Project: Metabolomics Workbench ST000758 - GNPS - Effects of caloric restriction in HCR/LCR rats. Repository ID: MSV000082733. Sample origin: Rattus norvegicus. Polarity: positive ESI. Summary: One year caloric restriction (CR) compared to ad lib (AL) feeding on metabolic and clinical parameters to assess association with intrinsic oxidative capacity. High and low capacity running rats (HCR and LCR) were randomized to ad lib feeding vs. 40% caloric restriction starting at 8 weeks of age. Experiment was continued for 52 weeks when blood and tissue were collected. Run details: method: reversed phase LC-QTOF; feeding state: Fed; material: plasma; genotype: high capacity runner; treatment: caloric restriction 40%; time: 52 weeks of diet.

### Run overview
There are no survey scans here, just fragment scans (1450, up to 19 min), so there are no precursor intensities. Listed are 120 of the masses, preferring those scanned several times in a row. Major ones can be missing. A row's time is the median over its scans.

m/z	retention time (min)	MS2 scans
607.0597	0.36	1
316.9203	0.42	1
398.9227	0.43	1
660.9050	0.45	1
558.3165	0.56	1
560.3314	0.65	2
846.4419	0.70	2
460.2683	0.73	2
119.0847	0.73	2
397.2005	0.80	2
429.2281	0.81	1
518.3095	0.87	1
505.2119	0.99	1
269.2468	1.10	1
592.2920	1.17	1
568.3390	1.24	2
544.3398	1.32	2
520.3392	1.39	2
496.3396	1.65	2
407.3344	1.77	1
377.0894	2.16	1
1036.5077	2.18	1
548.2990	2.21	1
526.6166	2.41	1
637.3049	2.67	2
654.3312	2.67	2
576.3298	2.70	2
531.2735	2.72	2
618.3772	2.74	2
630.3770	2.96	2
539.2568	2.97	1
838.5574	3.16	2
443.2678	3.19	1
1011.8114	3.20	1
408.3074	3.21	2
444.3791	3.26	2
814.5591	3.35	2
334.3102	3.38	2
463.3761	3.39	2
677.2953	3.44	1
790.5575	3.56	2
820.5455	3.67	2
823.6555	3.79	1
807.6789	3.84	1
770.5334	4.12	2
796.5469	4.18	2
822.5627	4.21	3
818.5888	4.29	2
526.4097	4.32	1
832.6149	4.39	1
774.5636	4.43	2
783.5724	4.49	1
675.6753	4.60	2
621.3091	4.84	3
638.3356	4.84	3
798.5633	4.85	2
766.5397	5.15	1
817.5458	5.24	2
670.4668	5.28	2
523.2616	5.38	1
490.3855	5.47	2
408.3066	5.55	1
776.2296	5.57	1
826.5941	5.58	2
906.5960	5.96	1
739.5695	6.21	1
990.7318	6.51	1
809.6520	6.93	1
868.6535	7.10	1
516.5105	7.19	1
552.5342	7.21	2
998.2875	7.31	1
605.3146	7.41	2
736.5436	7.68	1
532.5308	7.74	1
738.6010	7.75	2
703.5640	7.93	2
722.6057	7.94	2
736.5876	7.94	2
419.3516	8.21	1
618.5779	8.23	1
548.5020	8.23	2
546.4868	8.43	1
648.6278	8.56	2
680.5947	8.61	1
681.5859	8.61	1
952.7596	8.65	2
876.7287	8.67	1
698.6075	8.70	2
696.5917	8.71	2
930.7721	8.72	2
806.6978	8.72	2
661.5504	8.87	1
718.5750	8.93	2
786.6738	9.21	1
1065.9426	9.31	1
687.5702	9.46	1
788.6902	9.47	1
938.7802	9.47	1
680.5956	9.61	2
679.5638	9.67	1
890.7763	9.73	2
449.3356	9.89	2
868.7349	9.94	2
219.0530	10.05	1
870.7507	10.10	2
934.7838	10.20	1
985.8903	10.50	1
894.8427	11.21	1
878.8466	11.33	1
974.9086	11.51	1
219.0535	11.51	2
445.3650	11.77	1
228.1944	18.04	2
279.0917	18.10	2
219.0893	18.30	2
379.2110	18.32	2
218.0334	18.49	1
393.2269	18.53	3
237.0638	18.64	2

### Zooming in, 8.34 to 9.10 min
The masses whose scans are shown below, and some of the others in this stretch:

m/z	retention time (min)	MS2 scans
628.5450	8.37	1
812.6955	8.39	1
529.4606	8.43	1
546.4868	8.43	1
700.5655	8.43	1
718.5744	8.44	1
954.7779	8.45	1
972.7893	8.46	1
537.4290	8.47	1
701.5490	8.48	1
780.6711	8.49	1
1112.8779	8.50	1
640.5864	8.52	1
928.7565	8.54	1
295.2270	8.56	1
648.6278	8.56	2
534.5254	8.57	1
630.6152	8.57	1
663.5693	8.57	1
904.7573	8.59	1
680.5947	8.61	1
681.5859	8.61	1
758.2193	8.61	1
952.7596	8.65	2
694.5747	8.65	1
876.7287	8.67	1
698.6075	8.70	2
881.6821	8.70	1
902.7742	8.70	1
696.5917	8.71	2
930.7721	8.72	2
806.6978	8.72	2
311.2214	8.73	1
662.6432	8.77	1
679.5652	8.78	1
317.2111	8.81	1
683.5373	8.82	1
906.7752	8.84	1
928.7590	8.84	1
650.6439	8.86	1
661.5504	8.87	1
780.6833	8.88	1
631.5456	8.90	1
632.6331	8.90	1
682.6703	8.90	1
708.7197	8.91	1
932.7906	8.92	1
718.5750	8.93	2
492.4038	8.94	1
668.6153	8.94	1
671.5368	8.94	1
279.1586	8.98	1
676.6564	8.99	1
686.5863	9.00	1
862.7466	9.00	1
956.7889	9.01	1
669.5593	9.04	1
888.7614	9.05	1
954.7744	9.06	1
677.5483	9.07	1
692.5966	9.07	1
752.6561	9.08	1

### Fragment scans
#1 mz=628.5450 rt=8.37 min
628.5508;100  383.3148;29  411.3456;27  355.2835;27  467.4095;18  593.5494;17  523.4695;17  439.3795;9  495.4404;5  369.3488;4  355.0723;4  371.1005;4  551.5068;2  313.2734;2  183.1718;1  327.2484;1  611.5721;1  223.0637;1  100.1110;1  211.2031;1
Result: Likely formula C37H70O6 ([M+NH4]+, ion C37H74NO6+). Likely class: Glycerolipids.
Annotated peaks: 313.2734 C19H37O3+ | 355.2835 C21H39O4+ | 383.3148 C23H43O4+ | 411.3456 C25H47O4+ | 439.3795 C27H51O4+ | 467.4095 C29H55O4+ | 495.4404 C31H59O4+ | 523.4695 C33H63O4+ | 628.5508 C37H74NO6+ (precursor)

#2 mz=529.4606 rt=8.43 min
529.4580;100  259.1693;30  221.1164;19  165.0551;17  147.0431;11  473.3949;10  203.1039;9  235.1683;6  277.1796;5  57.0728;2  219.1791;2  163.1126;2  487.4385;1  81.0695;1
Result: Tentatively CCCCCCCCCCCCCCCCCCOC(=O)C=Cc1cc(C(C)(C)C)c(O)c(C(C)(C)C)c1 or a related isomer (C35H60O3, [M+H]+).
Annotated peaks: 147.0431 C9H7O2+ | 163.1126 C11H15O+ | 165.0551 C9H9O3+ | 221.1164 C13H17O3+ | 235.1683 C15H23O2+ | 259.1693 C17H23O2+ | 277.1796 C17H25O3+ | 529.4580 C35H61O3+ (precursor)

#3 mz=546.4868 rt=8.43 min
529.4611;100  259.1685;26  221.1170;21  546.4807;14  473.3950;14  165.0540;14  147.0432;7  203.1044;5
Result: Appears at about the same time as scan 2, and together they fit one molecule, C35H60O3, as [M+H]+ there and [M+NH4]+ here. The ion is then C35H64NO3+.
Annotated peaks: 147.0432 C9H7O2+ | 165.0540 C9H9O3+ | 221.1170 C13H17O3+ | 259.1685 C17H23O2+ | 529.4611 C35H61O3+

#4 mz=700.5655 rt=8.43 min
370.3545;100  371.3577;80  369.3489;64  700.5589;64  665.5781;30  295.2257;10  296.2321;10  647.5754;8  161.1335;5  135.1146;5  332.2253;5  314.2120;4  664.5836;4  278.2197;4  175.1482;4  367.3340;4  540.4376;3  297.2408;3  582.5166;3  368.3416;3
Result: The ion is C47H74NO3+. This ion alone may not settle the call.

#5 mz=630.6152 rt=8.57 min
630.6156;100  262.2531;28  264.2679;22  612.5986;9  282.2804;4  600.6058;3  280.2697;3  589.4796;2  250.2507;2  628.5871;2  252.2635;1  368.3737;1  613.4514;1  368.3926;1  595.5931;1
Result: Cer 42:2;O2, C42H81NO3, [M+H-H2O]+; ceramide by its class-specific fragments.
Annotated peaks: 262.2531 C18H32N+ | 264.2679 C18H34N+ | 282.2804 C18H36NO+ | 600.6058 C41H78NO+ | 630.6156 C42H80NO2+ (precursor)

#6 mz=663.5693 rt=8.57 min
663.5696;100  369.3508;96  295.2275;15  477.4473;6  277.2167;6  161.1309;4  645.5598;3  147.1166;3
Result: The ion is C45H75O3+. Likely class: Steroids and steroid derivatives.
Annotated peaks: 277.2167 C18H29O2+ | 295.2275 C18H31O3+ | 369.3508 C27H45+ | 477.4473 C35H57+ | 663.5696 C45H75O3+ (precursor)

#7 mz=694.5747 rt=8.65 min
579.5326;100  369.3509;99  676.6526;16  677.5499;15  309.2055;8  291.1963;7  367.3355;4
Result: Likely formula C45H72O4 ([M+NH4]+, ion C45H76NO4+). Likely class: Steroids and steroid derivatives.
Annotated peaks: 291.1963 C18H27O3+ | 309.2055 C18H29O4+ | 367.3355 C27H43+ | 369.3509 C27H45+ | 579.5326 C37H71O4+ | 677.5499 C45H73O4+

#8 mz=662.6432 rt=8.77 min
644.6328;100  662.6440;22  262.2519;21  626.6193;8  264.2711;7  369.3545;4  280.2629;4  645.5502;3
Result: Likely formula C43H83NO3 ([M+H]+, ion C43H84NO3+).
Annotated peaks: 262.2519 C18H32N+ | 644.6328 C43H82NO2+ | 662.6440 C43H84NO3+ (precursor)

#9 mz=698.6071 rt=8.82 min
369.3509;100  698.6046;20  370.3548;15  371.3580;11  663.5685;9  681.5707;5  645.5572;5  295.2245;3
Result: Likely formula C45H76O4 ([M+NH4]+, ion C45H80NO4+). Likely class: Steroids and steroid derivatives.
Annotated peaks: 369.3509 C27H45+ | 645.5572 C45H73O2+ | 663.5685 C45H75O3+ | 698.6046 C45H80NO4+ (precursor)

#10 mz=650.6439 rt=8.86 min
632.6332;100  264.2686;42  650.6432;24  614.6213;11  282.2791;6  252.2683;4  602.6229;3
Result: The fragments point to ceramide: Cer 18:1;O2/24:0, C42H83NO3, [M+H]+.
Annotated peaks: 264.2686 C18H34N+ | 282.2791 C18H36NO+ | 614.6213 C42H80NO+ | 632.6332 C42H82NO2+ | 650.6432 C42H84NO3+ (precursor)

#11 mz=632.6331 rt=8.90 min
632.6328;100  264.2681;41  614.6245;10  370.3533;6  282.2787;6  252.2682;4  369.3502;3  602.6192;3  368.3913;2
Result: Appears at about the same time as scan 10, and together they fit one molecule, C42H83NO3, as [M+H]+ there and [M+H-H2O]+ here. The ion is then C42H82NO2+.
Annotated peaks: 252.2682 C17H34N+ | 264.2681 C18H34N+ | 282.2787 C18H36NO+ | 614.6245 C42H80NO+ | 632.6328 C42H82NO2+ (precursor)

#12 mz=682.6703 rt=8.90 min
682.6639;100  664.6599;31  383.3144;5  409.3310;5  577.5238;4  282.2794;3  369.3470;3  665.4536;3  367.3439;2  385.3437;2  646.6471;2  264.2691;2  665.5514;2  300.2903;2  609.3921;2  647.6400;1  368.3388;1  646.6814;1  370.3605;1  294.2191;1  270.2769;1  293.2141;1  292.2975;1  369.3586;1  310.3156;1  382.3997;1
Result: Precursor loses H2O to 664.6599. Tentative formulas, best first: C43H88NO4+, score 0.93. The first would be C43H87NO4 as [M+H]+. If C43H88NO4+: assigned ions: 664.6599 C43H86NO3+, 646.6471 C43H84NO2+, 300.2903 C18H38NO2+, 282.2794 C18H36NO+, 264.2691 C18H34N+.

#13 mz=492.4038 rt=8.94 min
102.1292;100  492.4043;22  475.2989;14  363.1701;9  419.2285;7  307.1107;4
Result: Tentative composition C30H54NO4+. A better scan would help confirm this.

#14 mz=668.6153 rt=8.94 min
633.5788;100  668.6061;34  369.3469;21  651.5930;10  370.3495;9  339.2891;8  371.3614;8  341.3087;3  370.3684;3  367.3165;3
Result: Likely formula C41H78O5 ([M+NH4]+, ion C41H82NO5+). Likely class: Glycerolipids. A better scan would help confirm this.
Annotated peaks: 339.2891 C21H39O3+ | 633.5788 C41H77O4+ | 651.5930 C41H79O5+

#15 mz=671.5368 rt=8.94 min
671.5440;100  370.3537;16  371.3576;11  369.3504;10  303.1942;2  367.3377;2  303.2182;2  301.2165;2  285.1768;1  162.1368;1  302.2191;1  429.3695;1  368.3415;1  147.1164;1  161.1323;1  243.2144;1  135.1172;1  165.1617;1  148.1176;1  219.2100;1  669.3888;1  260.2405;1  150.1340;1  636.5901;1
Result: Small ions: 161.1323 C12H17+, 147.1164 C11H15+.

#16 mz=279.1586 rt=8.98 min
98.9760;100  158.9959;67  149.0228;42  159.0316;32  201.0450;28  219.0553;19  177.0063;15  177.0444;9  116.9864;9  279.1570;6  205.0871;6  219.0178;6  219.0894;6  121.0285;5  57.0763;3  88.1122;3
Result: Reads as calcium adduct ion (CaC10H27N2O4+).

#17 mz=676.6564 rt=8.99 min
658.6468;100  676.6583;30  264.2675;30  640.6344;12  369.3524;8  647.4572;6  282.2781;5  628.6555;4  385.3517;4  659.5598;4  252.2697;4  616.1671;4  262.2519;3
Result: Tentatively the lipid Cer 44:2;O2 (C44H85NO3, [M+H]+).
Annotated peaks: 252.2697 C17H34N+ | 264.2675 C18H34N+ | 282.2781 C18H36NO+ | 369.3524 C27H45+ | 658.6468 C44H84NO2+ | 676.6583 C44H86NO3+ (precursor)

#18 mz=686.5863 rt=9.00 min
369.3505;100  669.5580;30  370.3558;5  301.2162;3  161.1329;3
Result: cholesteryl ester; CE 20:6; C47H72O2; [M+NH4]+. The chain is known only by its carbons and double bonds.
Annotated peaks: 369.3505 C27H45+ | 669.5580 C47H73O2+

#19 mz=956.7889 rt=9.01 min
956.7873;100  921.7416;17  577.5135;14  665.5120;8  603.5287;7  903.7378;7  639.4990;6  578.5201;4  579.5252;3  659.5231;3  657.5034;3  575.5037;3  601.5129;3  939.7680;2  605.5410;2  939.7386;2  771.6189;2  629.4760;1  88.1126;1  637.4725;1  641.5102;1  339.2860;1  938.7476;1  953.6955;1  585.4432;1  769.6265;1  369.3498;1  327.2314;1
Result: Precursor loses NH3 to 939.7680. Small ions: 88.1126 C5H14N+.

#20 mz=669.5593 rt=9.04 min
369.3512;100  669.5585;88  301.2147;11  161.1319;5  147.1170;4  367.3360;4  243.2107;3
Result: Appears at about the same time as scan 18, and together they fit one molecule, C47H72O2, as [M+NH4]+ there and [M+H]+ here. Without that clue: Tentatively CC(C=CC1=C(C)CCCC1(C)C)=CC=CC(C)=CC(=O)OC1CCC2(C)C(=CCC3C2CCC2(C)C(C(C)CCCC(C)C)CCC32)C1 or a related isomer (C47H72O2, [M+H]+).
Ranked candidates for C47H72O2 [M+H]+: CC(C=CC1=C(C)CCCC1(C)C)=CC=CC(C)=CC(=O)OC1CCC2(C)C(=CCC3C2CCC2(C)C(C(C)CCCC(C)C)CCC32)C1: 13% | CC(C=CC1=C(C)CCCC1(C)C)=CC=CC(C)=CC(=O)OC1CCC2(C)C(=CCC3C4CC(C(C)CCCC(C)C)CC4(C)CCC32)C1: 11% | something else: 76%
Annotated peaks: 147.1170 C11H15+ | 161.1319 C12H17+ | 301.2147 C20H29O2+ | 369.3512 C27H45+ | 669.5585 C47H73O2+ (precursor)

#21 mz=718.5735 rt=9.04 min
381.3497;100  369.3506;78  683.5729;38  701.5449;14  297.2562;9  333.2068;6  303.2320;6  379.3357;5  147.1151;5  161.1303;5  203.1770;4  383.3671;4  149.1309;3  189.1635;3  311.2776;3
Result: Likely formula C47H72O4 ([M+NH4]+, ion C47H76NO4+). A better scan would help confirm this.
Ranked candidates for C47H72O4 [M+NH4]+: CCCCC1CCC(c2ccc(OC(=O)CCC(=O)OC3CCC4(C)C(=CCC5C4CCC4(C)C(C(C)CCCC(C)C)CCC54)C3)cc2)CC1: 12% | CC(C)CCCC(C)C1CCC2C3CC=C4CC(OC(=O)CCCC=CCC5C=CC(=O)C5=CC=CCCCCCO)CCC4(C)C3CCC12C (in silico): 4% | something else: 84%
Annotated peaks: 297.2562 C22H33+ | 303.2320 C20H31O2+ | 333.2068 C20H29O4+ | 369.3506 C27H45+ | 379.3357 C28H43+ | 381.3497 C28H45+

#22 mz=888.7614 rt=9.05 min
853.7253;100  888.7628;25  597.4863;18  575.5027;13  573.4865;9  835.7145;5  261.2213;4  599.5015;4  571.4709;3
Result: Likely formula C55H98O7 ([M+NH4]+, ion C55H102NO7+). Likely class: Glycerolipids.
Annotated peaks: 573.4865 C37H65O4+ | 575.5027 C37H67O4+ | 835.7145 C55H95O5+ | 853.7253 C55H97O6+ | 888.7628 C55H102NO7+ (precursor)

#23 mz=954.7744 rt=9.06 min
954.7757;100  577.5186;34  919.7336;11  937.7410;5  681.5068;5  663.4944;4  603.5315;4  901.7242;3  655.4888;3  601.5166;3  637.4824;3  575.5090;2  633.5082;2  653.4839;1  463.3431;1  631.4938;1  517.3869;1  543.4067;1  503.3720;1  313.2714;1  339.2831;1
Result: Tentative composition C57H105NNaO8+. This ion alone may not settle the call.
Annotated peaks: 637.4824 C39H66NaO5+ | 655.4888 C39H68NaO6+ | 681.5068 C41H70NaO6+ | 954.7757 C57H105NNaO8+ (precursor)

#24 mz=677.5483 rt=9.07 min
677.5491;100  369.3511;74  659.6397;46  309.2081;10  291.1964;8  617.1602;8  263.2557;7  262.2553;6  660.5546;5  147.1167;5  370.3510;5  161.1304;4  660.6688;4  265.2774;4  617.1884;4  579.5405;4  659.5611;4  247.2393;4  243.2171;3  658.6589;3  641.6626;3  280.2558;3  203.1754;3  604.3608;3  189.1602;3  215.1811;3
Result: Tentative composition C45H73O4+.
Annotated peaks: 147.1167 C11H15+ | 291.1964 C18H27O3+ | 369.3511 C27H45+ | 677.5491 C45H73O4+ (precursor)

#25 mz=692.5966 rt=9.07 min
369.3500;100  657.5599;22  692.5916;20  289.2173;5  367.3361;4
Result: Tentatively the lipid CE 19:4;O (C46H74O3, [M+NH4]+).
Annotated peaks: 289.2173 C19H29O2+ | 367.3361 C27H43+ | 369.3500 C27H45+ | 657.5599 C46H73O2+ | 692.5916 C46H78NO3+ (precursor)

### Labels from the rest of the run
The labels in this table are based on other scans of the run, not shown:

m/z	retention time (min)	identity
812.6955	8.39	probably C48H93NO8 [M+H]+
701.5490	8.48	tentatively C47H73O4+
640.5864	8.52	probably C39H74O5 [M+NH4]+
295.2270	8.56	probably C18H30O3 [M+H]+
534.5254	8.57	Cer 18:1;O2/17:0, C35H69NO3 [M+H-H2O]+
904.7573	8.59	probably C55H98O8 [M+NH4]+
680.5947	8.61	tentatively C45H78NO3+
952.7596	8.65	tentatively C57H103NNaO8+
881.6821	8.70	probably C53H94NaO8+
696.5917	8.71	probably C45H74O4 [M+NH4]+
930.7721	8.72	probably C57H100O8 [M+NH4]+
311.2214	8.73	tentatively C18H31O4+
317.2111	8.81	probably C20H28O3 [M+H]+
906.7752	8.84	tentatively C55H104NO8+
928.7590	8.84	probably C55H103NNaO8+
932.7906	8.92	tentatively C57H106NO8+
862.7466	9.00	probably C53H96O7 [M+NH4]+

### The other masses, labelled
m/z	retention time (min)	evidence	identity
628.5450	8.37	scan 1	probably C37H70O6 [M+NH4]+
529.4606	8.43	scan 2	tentatively CCCCCCCCCCCCCCCCCCOC(=O)C=Cc1cc(C(C)(C)C)c(O)c(C(C)(C)C)c1 or an isomer, C35H60O3 [M+H]+, usually a lab contaminant
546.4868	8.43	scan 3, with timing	probably [M+NH4]+ of the molecule that gives 529.4606 (C35H60O3), usually a lab contaminant
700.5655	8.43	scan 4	probably C47H74NO3+
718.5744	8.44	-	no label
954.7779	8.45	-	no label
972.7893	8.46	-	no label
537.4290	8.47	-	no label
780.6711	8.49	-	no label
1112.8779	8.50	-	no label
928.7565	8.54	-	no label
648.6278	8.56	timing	probably [M+H]+ of the molecule that gives 630.6152 (Cer 42:2;O2)
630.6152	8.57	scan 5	Cer 42:2;O2, C42H81NO3 [M+H-H2O]+
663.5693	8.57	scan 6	C45H75O3+
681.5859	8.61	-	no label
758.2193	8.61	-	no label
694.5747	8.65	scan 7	probably C45H72O4 [M+NH4]+
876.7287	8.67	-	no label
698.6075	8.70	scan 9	probably C45H76O4 [M+NH4]+
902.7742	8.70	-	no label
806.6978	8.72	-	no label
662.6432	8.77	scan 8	probably C43H83NO3 [M+H]+
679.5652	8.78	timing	probably [M+H]+ of the molecule that gives 696.5917 (C45H74O4)
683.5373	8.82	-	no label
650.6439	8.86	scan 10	Cer 18:1;O2/24:0, C42H83NO3 [M+H]+
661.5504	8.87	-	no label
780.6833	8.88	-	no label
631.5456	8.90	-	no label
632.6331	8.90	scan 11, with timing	probably [M+H-H2O]+ of the molecule that gives 650.6439 (Cer 18:1;O2/24:0)
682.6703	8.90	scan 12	no label
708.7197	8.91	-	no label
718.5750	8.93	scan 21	probably C47H72O4 [M+NH4]+
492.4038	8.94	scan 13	tentatively C30H54NO4+
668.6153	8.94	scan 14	probably C41H78O5 [M+NH4]+
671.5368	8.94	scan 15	no label
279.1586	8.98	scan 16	probably a calcium adduct ion
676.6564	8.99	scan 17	tentatively Cer 44:2;O2, C44H85NO3 [M+H]+
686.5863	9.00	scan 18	CE 20:6, C47H72O2 [M+NH4]+
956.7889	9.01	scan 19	no label
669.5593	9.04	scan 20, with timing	tentatively CC(C=CC1=C(C)CCCC1(C)C)=CC=CC(C)=CC(=O)OC1CCC2(C)C(=CCC3C2CCC2(C)C(C(C)CCCC(C)C)CCC32)C1 or an isomer, C47H72O2 [M+H]+, though it may just be [M+H]+ of the molecule that gives 686.5863 (CE 20:6)
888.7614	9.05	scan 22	probably C55H98O7 [M+NH4]+
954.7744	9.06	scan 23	tentatively C57H105NNaO8+
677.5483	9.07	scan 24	tentatively C45H73O4+
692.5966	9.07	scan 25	tentatively CE 19:4;O, C46H74O3 [M+NH4]+
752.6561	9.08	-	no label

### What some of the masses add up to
- At 8.43 min, 2 masses probably come from one molecule, tentatively CCCCCCCCCCCCCCCCCCOC(=O)C=Cc1cc(C(C)(C)C)c(O)c(C(C)(C)C)c1 or an isomer (C35H60O3), usually a lab contaminant: 529.4606 [M+H]+ and 546.4868 [M+NH4]+.
- At 8.57 min, 2 masses probably come from one molecule, Cer 42:2;O2 (C42H81NO3): 630.6152 [M+H-H2O]+ and 648.6278 [M+H]+.
- At 8.71 min, 2 masses probably come from one molecule, C45H74O4: 696.5917 [M+NH4]+ and 679.5652 [M+H]+.
- At 8.86 min, 2 masses probably come from one molecule, Cer 18:1;O2/24:0 (C42H83NO3): 650.6439 [M+H]+ and 632.6331 [M+H-H2O]+.